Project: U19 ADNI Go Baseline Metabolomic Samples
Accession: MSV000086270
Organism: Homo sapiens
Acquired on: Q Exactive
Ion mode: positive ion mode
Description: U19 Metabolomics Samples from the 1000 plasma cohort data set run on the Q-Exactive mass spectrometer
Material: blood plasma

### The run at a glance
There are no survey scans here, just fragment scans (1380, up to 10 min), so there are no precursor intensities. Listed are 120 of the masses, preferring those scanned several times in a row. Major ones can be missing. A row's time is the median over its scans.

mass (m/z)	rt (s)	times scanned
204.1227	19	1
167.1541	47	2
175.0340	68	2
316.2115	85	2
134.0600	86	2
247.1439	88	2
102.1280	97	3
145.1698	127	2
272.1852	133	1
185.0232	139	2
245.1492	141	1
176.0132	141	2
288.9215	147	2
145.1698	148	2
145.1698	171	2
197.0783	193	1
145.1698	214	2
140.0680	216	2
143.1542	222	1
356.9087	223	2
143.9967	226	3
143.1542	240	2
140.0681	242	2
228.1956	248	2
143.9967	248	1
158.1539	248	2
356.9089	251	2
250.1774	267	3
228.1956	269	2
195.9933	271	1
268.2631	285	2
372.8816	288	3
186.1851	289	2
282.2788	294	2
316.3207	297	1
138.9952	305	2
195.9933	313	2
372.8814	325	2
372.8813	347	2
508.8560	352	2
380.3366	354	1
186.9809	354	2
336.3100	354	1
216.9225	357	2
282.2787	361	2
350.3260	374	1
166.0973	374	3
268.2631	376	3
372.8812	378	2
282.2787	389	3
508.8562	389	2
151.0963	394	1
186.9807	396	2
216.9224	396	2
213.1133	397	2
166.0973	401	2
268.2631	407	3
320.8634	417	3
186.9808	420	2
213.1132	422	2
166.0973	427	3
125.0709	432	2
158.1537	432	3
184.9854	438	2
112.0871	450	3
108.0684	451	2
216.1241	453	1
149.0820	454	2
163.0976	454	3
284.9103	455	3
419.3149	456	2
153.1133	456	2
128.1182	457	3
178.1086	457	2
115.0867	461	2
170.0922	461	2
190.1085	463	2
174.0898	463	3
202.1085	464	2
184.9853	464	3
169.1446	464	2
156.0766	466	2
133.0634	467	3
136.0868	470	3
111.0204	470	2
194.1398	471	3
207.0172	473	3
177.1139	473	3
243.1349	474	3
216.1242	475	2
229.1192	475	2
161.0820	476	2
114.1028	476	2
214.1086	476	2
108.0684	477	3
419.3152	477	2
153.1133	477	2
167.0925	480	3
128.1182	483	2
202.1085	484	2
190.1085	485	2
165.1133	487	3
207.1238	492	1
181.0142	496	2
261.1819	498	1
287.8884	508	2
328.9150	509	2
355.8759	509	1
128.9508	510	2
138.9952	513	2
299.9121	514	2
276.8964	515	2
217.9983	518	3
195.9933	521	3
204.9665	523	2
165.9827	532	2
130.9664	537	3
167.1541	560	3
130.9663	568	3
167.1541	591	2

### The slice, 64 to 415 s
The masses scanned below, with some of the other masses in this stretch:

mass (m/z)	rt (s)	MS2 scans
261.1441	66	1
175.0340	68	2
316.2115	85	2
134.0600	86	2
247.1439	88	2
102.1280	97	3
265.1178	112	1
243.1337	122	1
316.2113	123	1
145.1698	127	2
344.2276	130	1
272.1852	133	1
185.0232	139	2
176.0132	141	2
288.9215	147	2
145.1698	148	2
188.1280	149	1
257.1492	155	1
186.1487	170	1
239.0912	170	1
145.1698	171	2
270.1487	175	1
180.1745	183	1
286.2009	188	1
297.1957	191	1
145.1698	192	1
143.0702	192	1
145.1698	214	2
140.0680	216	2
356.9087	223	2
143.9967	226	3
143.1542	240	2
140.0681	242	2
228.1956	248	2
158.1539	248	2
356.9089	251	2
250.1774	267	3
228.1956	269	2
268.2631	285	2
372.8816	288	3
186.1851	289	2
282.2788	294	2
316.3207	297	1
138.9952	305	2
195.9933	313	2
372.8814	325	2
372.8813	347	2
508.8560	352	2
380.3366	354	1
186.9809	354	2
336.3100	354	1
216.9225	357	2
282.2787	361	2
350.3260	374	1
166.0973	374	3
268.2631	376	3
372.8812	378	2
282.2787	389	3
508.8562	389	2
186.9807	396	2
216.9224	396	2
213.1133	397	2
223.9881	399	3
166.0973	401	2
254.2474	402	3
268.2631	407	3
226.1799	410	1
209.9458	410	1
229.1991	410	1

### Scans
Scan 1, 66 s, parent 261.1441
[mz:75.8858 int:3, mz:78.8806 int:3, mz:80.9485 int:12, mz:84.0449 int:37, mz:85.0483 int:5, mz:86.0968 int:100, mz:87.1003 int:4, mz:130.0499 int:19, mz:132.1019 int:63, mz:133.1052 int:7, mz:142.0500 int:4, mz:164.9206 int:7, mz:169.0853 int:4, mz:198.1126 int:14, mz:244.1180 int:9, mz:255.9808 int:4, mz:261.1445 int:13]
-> [M+H]+ of gamma-Glutamylleucine (C11H20N2O5); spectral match. CC(C)CC(N=C(O)CCC(N)C(=O)O)C(=O)O Isomers are not excluded.
Fragment ions: m/z 261.1445 C11H21N2O5+ precursor; m/z 244.1180 C11H18NO5+ (NH3 lost); m/z 198.1126 C10H16NO3+ (CH5NO2 lost); m/z 169.0853 C9H13O3+ (C2H8N2O2 lost); m/z 142.0500 C6H8NO3+; m/z 132.1019 C6H14NO2+; m/z 130.0499 C5H8NO3+; m/z 86.0968 C5H12N+; m/z 84.0449 C4H6NO+

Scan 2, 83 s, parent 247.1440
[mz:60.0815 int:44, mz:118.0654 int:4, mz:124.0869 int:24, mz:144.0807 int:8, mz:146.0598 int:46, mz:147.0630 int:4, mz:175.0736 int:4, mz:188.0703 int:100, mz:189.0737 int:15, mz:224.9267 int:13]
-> [M+H]+, C14H18N2O2, C[N+](C)(C)C(Cc1c[nH]c2ccccc12)C(=O)[O-], Hypaphorine [level 2].
Fragment ions: m/z 188.0703 C11H10NO2+ (C3H9N lost); m/z 146.0598 C9H8NO+; m/z 144.0807 C10H10N+; m/z 118.0654 C8H8N+ from *c1c[nH]c2ccccc12; m/z 60.0815 C3H10N+ protonated trimethylamine

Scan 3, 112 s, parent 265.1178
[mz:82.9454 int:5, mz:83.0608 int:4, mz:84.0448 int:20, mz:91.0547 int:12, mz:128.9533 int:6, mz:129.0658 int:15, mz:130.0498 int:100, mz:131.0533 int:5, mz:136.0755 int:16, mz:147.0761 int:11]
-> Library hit: Phenylacetylglutamine; C13H16N2O4; [M+H]+; NC(=O)CCC(NC(=O)Cc1ccccc1)C(=O)O.
Fragment ions: m/z 147.0761 C5H11N2O3+ from *NC(CCC(N)=O)C(=O)O; m/z 136.0755 C8H10NO+ from *NC(=O)Cc1ccccc1; m/z 130.0498 C5H8NO3+ from *C(CCC(N)=O)C(=O)O; m/z 129.0658 C5H9N2O2+; m/z 91.0547 C7H7+ benzyl/tropylium; m/z 84.0448 C4H6NO+; m/z 83.0608 C4H7N2+

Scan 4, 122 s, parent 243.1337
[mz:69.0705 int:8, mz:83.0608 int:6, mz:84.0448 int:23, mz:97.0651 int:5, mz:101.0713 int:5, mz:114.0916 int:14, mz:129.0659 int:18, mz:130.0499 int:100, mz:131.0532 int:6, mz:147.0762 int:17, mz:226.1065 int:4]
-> Likely formula C11H18N2O4 ([M+H]+, ion C11H19N2O4+). Confidence 0.74.
Fragment ions: m/z 147.0762 C5H11N2O3+ (C6H8O lost); m/z 130.0499 C5H8NO3+; m/z 129.0659 C5H9N2O2+; m/z 114.0916 C6H12NO+; m/z 101.0713 C4H9N2O+; m/z 97.0651 C6H9O+; m/z 84.0448 C4H6NO+; m/z 83.0608 C4H7N2+; m/z 69.0705 C5H9+

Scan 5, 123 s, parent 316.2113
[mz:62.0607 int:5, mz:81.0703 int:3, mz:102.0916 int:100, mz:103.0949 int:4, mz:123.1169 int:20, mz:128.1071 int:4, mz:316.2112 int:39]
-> Likely formula C16H29NO5 ([M+H]+, ion C16H30NO5+). Confidence 0.90.
Fragment ions: m/z 316.2112 C16H30NO5+ precursor; m/z 128.1071 C7H14NO+; m/z 123.1169 C9H15+; m/z 102.0916 C5H12NO+; m/z 62.0607 C2H8NO+
Possible structures for C16H29NO5 [M+H]+ (probability): COC(=O)CCC(=O)OCCN1C(C)(C)CC(O)CC1(C)C, p=11%; CC1(C)CC(OC(=O)CCCC(=O)O)CC(C)(C)N1CCO (in silico), p=3%; COC(=O)CCC(=O)OC1CC(C)(C)N(CCO)C(C)(C)C1 (in silico), p=3%; something else, p=83%

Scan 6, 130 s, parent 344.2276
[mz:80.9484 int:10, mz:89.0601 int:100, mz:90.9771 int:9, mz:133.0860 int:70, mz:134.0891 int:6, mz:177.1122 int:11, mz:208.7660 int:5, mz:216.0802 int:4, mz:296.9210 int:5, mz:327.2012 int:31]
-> [M+NH4]+ of C14H30O8: heptaethylene glycol, OCCOCCOCCOCCOCCOCCOCCO. Confidence 0.94.
Fragment ions: m/z 327.2012 C14H31O8+ (NH3 lost); m/z 177.1122 C8H17O4+ from *CCOCCOCCOCCO; m/z 133.0860 C6H13O3+ from *CCOCCOCCO; m/z 89.0601 C4H9O2+ from *CCOCCO
Possible structures for C14H30O8 [M+NH4]+ (probability): heptaethylene glycol, OCCOCCOCCOCCOCCOCCOCCO, p=94%; something else, p=6%

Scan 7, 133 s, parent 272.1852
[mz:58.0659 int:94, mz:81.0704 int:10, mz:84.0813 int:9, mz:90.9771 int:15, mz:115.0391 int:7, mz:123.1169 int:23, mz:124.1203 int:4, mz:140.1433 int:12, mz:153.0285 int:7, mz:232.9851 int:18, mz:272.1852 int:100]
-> Likely formula C14H25NO4 ([M+H]+, ion C14H26NO4+). Confidence 0.99.
Fragment ions: m/z 272.1852 C14H26NO4+ precursor; m/z 140.1433 C9H18N+; m/z 123.1169 C9H15+; m/z 115.0391 C5H7O3+; m/z 84.0813 C5H10N+; m/z 81.0704 C6H9+; m/z 58.0659 C3H8N+
Possible structures for C14H25NO4 [M+H]+ (probability): CC1(C)CC(OC(=O)CCCC(=O)O)CC(C)(C)N1, p=40%; COC(=O)CCC(=O)OC1CC(C)(C)NC(C)(C)C1, p=32%; CC(CC(=O)OC1CC(C)(C)NC(C)(C)C1)C(=O)O, p=8%; something else, p=20%

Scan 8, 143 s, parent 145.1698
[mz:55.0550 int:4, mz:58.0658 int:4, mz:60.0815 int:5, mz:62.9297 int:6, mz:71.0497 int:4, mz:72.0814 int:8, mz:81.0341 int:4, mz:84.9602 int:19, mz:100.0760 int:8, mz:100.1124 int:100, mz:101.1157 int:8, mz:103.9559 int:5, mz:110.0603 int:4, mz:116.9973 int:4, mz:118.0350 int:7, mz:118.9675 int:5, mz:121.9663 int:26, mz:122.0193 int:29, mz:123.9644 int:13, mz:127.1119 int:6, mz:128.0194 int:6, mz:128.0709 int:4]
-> Likely formula C8H20N2 ([M+H]+, ion C8H21N2+). Confidence 0.91. Likely class: Organonitrogen compounds.
Fragment ions: m/z 100.1124 C6H14N+ (C2H7N lost); m/z 72.0814 C4H10N+ (C4H11N lost); m/z 60.0815 C3H10N+ (C5H11N lost); m/z 55.0550 C4H7+

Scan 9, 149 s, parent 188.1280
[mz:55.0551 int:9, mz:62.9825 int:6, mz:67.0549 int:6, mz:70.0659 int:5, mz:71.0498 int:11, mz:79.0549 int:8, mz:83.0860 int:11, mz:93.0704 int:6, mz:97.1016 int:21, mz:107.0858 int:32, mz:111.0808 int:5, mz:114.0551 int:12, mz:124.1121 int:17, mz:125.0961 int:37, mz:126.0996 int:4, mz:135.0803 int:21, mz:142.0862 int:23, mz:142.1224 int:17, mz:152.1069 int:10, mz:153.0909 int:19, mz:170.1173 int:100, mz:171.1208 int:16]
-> Ion formula C9H18NO3+; adduct and structure open. Confidence 0.97.
Fragment ions: m/z 170.1173 C9H16NO2+ (H2O lost); m/z 153.0909 C9H13O2+ (H2O + NH3 lost); m/z 152.1069 C9H14NO+ (2 H2O lost); m/z 142.1224 C8H16NO+ (CH2O2 lost); m/z 142.0862 C7H12NO2+ (C2H6O lost); m/z 135.0803 C9H11O+ (2 H2O + NH3 lost); m/z 125.0961 C8H13O+ (CH5NO2 lost); m/z 124.1121 C8H14N+ (CH2O2 + H2O lost); m/z 114.0551 C5H8NO2+ (C4H10O lost); m/z 111.0808 C7H11O+ (C2H7NO2 lost); m/z 107.0858 C8H11+; m/z 97.1016 C7H13+ (C2H5NO3 lost); m/z 93.0704 C7H9+; m/z 83.0860 C6H11+; m/z 79.0549 C6H7+; m/z 71.0498 C4H7O+; m/z 70.0659 C4H8N+; m/z 67.0549 C5H7+; m/z 55.0551 C4H7+

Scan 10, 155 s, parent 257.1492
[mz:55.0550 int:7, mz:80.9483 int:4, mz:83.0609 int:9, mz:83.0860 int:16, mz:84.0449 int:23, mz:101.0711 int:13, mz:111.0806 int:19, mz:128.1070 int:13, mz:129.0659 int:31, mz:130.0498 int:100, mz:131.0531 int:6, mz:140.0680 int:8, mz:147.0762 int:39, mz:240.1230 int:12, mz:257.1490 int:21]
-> Likely formula C12H20N2O4 ([M+H]+, ion C12H21N2O4+). Confidence 0.73.
Fragment ions: m/z 257.1490 C12H21N2O4+ precursor; m/z 240.1230 C12H18NO4+ (NH3 lost); m/z 147.0762 C5H11N2O3+; m/z 130.0498 C5H8NO3+; m/z 129.0659 C5H9N2O2+; m/z 128.1070 C7H14NO+; m/z 111.0806 C7H11O+; m/z 101.0711 C4H9N2O+; m/z 84.0449 C4H6NO+; m/z 83.0860 C6H11+; m/z 83.0609 C4H7N2+; m/z 55.0550 C4H7+
Possible structures for C12H20N2O4 [M+H]+ (probability): N(2)-[(2E)-3-methylhex-2-enoyl]-glutamine, CCCC(C)=CC(=O)NC(CCC(N)=O)C(=O)O, p=17%; 5-amino-2-(hept-2-enoylamino)-5-oxopentanoic acid, CCCCC=CC(=O)NC(CCC(N)=O)C(=O)O (in silico), p=6%; something else, p=77%

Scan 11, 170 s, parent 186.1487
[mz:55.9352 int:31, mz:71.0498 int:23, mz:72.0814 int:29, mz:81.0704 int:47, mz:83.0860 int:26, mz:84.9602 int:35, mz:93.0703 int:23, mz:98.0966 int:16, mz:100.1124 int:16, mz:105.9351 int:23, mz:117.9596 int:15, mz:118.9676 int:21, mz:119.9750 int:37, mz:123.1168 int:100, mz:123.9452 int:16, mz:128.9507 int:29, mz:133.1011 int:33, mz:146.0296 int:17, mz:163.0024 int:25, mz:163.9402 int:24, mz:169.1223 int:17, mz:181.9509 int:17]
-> Ion formula C10H20NO2+; adduct and structure open. Confidence 1.00.
Fragment ions: m/z 169.1223 C10H17O2+ (NH3 lost); m/z 133.1011 C10H13+ (2 H2O + NH3 lost); m/z 123.1168 C9H15+ (CH5NO2 lost); m/z 93.0703 C7H9+; m/z 83.0860 C6H11+; m/z 81.0704 C6H9+; m/z 71.0498 C4H7O+

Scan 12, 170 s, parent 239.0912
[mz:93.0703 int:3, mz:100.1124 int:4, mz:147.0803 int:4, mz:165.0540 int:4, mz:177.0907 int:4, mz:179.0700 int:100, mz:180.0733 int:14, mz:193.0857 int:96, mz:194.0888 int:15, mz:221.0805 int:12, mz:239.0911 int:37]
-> Likely formula C12H14O5 ([M+H]+, ion C12H15O5+). Confidence 0.98.
Fragment ions: m/z 239.0911 C12H15O5+ precursor; m/z 221.0805 C12H13O4+ (H2O lost); m/z 193.0857 C11H13O3+ (CH2O2 lost); m/z 179.0700 C10H11O3+ (C2H4O2 lost)
Possible structures for C12H14O5 [M+H]+ (probability): 3-carboxy-4-methyl-5-propylene-2-furanpropanoic acid, CC=Cc1oc(CCC(=O)O)c(C(=O)O)c1C, p=20%; 3,4-dimethyl-5-carboxyethyl-2-furanacrylic acid, Cc1c(C=CC(=O)O)oc(CCC(=O)O)c1C, p=14%; CC1=CC(=O)C(CC(=O)O)(CC(=O)O)C(C)=C1, p=4%; CC1=CC=C(C)C(CC(=O)O)(CC(=O)O)C1=O, p=3%; something else, p=59%

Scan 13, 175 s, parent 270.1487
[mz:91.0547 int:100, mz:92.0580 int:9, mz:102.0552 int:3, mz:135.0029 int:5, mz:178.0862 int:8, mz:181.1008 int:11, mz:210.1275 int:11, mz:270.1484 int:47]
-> Likely formula C17H19NO2 ([M+H]+, ion C17H20NO2+). Confidence 0.99.
Fragment ions: m/z 270.1484 C17H20NO2+ precursor; m/z 210.1275 C15H16N+ (C2H4O2 lost); m/z 181.1008 C14H13+ (C3H7NO2 lost); m/z 178.0862 C10H12NO2+ (C7H8 lost); m/z 91.0547 C7H7+
Possible structures for C17H19NO2 [M+H]+ (probability): methyl 2-(benzylamino)-3-phenylpropanoate, COC(=O)C(Cc1ccccc1)NCc1ccccc1, p=44%; methyl 2-(dibenzylamino)acetate, COC(=O)CN(Cc1ccccc1)Cc1ccccc1, p=19%; something else, p=37%

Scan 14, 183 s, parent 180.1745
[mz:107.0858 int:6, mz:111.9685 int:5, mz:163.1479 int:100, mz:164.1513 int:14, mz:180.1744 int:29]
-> Ion formula C12H22N+; adduct and structure open. Confidence 1.00.
Fragment ions: m/z 180.1744 C12H22N+ precursor; m/z 163.1479 C12H19+ (NH3 lost); m/z 107.0858 C8H11+ (C4H11N lost)

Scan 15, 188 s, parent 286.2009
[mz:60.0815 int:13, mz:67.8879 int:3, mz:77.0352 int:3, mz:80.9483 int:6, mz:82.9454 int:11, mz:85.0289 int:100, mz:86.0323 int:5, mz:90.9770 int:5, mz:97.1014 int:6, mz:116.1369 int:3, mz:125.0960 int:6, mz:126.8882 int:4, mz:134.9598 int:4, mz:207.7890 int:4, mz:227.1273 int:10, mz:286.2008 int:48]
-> acylcarnitine; CAR 8:1; C15H27NO4; [M+H]+. The chain is known only by its carbons and double bonds.
Fragment ions: m/z 286.2008 C15H28NO4+ precursor; m/z 227.1273 C12H19O4+ (C3H9N lost); m/z 125.0960 C8H13O+; m/z 97.1014 C7H13+; m/z 85.0289 C4H5O2+; m/z 60.0815 C3H10N+

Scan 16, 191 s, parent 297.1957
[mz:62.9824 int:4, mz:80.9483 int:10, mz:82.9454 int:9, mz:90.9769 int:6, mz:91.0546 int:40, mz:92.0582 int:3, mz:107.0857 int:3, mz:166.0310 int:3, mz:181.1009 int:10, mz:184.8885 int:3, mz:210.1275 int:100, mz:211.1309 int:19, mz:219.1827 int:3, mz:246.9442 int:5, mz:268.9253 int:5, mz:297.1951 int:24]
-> Likely formula C19H24N2O ([M+H]+, ion C19H25N2O+). Confidence 0.90.
Fragment ions: m/z 297.1951 C19H25N2O+ precursor; m/z 210.1275 C15H16N+ (C4H9NO lost); m/z 181.1009 C14H13+; m/z 91.0546 C7H7+
Possible structures for C19H24N2O [M+H]+ (probability): 2-(dibenzylamino)-N-propan-2-ylacetamide, CC(C)NC(=O)CN(Cc1ccccc1)Cc1ccccc1, p=6%; [O-][N+]1(CCN(Cc2ccccc2)c2ccccc2)CCCC1 (in silico), p=3%; OC1CCN(CCN(Cc2ccccc2)c2ccccc2)C1 (in silico), p=3%; something else, p=88%

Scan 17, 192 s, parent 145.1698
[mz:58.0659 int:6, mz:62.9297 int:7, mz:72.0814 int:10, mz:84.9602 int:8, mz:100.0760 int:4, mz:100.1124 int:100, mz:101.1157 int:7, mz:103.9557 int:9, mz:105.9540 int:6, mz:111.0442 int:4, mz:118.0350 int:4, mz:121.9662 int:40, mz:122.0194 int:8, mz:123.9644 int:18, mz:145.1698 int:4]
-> Likely formula C8H20N2 ([M+H]+, ion C8H21N2+). Confidence 0.92.
Fragment ions: m/z 145.1698 C8H21N2+ precursor; m/z 100.1124 C6H14N+ (C2H7N lost); m/z 72.0814 C4H10N+ (C4H11N lost); m/z 58.0659 C3H8N+ (C5H13N lost)
Possible structures for C8H20N2 [M+H]+ (probability): N,N'-diethylbutane-1,4-diamine, CCNCCCCNCC, p=28%; something else, p=72%

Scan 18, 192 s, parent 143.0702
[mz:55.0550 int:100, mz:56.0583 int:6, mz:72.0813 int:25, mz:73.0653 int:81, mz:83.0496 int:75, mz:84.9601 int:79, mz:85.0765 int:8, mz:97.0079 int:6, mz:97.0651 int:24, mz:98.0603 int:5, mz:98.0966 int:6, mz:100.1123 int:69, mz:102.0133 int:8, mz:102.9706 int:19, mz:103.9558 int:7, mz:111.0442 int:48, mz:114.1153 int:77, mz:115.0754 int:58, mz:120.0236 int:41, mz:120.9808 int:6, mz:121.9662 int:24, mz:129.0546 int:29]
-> Ion formula C7H11O3+; adduct and structure open. May be an in-source fragment. Confidence 0.99.
Fragment ions: m/z 129.0546 C6H9O3+ (CH2 lost); m/z 115.0754 C6H11O2+ (CO lost); m/z 111.0442 C6H7O2+ (CH4O lost); m/z 97.0651 C6H9O+ (CH2O2 lost); m/z 83.0496 C5H7O+ (C2H4O2 lost); m/z 73.0653 C4H9O+ (C3H2O2 lost); m/z 55.0550 C4H7+ (C3H4O3 lost)

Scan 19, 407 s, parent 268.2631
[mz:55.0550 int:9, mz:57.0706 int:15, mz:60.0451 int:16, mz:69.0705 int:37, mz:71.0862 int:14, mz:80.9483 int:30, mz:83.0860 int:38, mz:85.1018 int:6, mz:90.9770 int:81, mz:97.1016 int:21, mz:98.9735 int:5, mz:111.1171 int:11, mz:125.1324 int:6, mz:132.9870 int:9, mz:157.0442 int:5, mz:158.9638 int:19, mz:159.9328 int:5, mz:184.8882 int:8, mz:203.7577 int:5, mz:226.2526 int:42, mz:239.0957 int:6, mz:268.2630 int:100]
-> Best ion formula, uncertain: C17H34NO+. Confidence 0.80.
Fragment ions: m/z 268.2630 C17H34NO+ precursor; m/z 226.2526 C15H32N+ (C2H2O lost); m/z 125.1324 C9H17+; m/z 111.1171 C8H15+; m/z 97.1016 C7H13+; m/z 85.1018 C6H13+; m/z 83.0860 C6H11+; m/z 71.0862 C5H11+; m/z 69.0705 C5H9+; m/z 60.0451 C2H6NO+; m/z 57.0706 C4H9+; m/z 55.0550 C4H7+
Possible structures for C17H33NO [M+H]+ (probability): N-[(E)-pentadec-2-enyl]acetamide, CCCCCCCCCCCCC=CCNC(C)=O, p=37%; something else, p=63%

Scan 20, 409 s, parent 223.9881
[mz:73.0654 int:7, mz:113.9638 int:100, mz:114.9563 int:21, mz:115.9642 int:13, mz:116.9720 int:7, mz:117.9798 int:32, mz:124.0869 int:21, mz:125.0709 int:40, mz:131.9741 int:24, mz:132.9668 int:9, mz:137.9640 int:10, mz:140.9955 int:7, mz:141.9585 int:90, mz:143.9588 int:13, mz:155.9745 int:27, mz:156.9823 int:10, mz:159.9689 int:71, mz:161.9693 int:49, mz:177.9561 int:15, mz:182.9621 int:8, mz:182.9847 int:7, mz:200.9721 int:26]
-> Likely inorganic or metal-containing ion. Confidence 0.80.

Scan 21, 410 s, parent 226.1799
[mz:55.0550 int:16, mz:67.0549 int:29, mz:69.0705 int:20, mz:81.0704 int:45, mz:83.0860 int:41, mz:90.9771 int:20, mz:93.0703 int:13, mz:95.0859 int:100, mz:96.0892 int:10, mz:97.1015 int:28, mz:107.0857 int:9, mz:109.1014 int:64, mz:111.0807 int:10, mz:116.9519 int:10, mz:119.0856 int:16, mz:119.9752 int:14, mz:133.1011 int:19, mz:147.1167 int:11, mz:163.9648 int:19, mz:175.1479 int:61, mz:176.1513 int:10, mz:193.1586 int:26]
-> Best ion formula, uncertain: C13H24NO2+. Confidence 0.85.
Fragment ions: m/z 147.1167 C11H15+; m/z 133.1011 C10H13+; m/z 119.0856 C9H11+; m/z 111.0807 C7H11O+; m/z 109.1014 C8H13+; m/z 107.0857 C8H11+; m/z 97.1015 C7H13+; m/z 95.0859 C7H11+; m/z 93.0703 C7H9+; m/z 83.0860 C6H11+; m/z 81.0704 C6H9+; m/z 69.0705 C5H9+; m/z 67.0549 C5H7+; m/z 55.0550 C4H7+

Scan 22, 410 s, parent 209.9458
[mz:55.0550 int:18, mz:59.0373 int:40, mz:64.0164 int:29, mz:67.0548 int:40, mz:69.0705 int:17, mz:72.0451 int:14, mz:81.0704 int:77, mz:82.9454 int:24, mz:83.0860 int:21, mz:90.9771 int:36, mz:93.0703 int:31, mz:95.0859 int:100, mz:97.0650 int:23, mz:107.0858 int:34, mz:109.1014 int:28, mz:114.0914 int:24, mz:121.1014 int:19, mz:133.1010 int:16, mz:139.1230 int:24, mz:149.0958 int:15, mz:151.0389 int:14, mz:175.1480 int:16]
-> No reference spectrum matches. No confident formula.

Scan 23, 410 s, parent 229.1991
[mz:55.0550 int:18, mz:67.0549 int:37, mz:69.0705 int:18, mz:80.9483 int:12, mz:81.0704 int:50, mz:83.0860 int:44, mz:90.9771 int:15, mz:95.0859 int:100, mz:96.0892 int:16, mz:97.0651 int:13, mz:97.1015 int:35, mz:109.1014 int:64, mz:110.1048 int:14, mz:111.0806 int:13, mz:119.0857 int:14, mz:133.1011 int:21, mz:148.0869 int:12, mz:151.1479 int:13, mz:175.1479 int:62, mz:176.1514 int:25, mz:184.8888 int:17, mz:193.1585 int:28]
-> Ion formula C13H26NO2+; adduct and structure open. What was isolated is the M+1 isotope of that ion. Confidence 0.98.

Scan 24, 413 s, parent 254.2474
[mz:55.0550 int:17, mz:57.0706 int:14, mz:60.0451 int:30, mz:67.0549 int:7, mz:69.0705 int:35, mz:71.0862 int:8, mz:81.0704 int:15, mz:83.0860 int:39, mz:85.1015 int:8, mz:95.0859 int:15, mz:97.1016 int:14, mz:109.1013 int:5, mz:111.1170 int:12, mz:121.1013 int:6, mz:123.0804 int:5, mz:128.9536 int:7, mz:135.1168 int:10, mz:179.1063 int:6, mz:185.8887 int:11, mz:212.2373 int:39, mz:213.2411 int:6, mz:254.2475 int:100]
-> Likely formula C16H31NO ([M+H]+, ion C16H32NO+). Confidence 0.86.
Fragment ions: m/z 254.2475 C16H32NO+ precursor; m/z 212.2373 C14H30N+ (C2H2O lost); m/z 135.1168 C10H15+; m/z 123.0804 C8H11O+; m/z 121.1013 C9H13+; m/z 111.1170 C8H15+; m/z 109.1013 C8H13+; m/z 97.1016 C7H13+; m/z 95.0859 C7H11+; m/z 85.1015 C6H13+; m/z 83.0860 C6H11+; m/z 81.0704 C6H9+; m/z 71.0862 C5H11+; m/z 69.0705 C5H9+; m/z 67.0549 C5H7+; m/z 60.0451 C2H6NO+; m/z 57.0706 C4H9+; m/z 55.0550 C4H7+
Possible structures for C16H31NO [M+H]+ (probability): N-[(E)-tetradec-2-enyl]acetamide, CCCCCCCCCCCC=CCNC(C)=O, p=11%; something else, p=89%

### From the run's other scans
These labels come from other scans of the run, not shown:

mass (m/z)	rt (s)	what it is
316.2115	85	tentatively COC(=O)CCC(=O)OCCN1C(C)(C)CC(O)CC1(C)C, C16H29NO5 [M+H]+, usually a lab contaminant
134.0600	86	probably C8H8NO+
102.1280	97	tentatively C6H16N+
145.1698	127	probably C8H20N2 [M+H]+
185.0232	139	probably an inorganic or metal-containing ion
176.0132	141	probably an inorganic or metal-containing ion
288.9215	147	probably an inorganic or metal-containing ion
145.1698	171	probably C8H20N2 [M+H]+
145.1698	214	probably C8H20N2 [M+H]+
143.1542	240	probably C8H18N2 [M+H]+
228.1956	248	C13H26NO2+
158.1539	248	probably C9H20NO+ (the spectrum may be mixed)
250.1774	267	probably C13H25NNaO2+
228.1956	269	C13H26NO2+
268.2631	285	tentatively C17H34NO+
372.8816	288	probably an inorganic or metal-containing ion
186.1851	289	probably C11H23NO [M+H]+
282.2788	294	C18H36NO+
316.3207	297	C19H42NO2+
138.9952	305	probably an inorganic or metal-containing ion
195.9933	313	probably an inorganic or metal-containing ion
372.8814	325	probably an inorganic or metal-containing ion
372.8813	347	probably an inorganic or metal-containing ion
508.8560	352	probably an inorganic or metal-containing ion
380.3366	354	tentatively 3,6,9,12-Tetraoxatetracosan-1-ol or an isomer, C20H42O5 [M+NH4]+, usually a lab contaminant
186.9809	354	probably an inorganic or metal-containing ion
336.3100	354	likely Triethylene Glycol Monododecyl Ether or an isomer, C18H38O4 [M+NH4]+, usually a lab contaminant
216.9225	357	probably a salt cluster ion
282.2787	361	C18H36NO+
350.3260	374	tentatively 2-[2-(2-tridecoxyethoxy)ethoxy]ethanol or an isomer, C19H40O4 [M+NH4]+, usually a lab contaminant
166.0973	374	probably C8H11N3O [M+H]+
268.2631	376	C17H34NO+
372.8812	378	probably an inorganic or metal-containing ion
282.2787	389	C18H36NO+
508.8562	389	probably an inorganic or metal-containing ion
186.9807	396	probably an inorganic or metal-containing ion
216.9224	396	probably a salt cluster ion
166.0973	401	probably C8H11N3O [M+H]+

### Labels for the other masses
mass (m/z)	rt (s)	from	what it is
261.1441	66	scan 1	putatively gamma-Glutamylleucine or an isomer, C11H20N2O5 [M+H]+
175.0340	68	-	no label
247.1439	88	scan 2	putatively Hypaphorine, C14H18N2O2 [M+H]+
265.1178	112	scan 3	putatively Phenylacetylglutamine, C13H16N2O4 [M+H]+
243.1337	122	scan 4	probably C11H18N2O4 [M+H]+
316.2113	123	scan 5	probably C16H29NO5 [M+H]+
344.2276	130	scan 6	heptaethylene glycol, C14H30O8 [M+NH4]+, usually a lab contaminant
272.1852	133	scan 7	probably C14H25NO4 [M+H]+
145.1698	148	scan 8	probably C8H20N2 [M+H]+
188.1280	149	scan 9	C9H18NO3+
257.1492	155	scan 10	probably C12H20N2O4 [M+H]+
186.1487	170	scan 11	C10H20NO2+
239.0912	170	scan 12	probably C12H14O5 [M+H]+
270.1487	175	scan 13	probably C17H19NO2 [M+H]+
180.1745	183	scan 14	C12H22N+
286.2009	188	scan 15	CAR 8:1, C15H27NO4 [M+H]+
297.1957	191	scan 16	probably C19H24N2O [M+H]+
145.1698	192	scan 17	probably C8H20N2 [M+H]+
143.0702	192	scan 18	C7H11O3+
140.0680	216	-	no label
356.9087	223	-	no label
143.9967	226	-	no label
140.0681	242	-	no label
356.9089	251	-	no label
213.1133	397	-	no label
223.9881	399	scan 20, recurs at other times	probably an inorganic or metal-containing ion (perhaps background, or a peak's tail)
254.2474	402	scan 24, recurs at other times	probably C16H31NO [M+H]+ (perhaps background, or a peak's tail)
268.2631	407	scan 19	tentatively C17H34NO+
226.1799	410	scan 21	tentatively C13H24NO2+
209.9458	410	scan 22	no label
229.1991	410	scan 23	perhaps an isotope peak of C13H26NO2+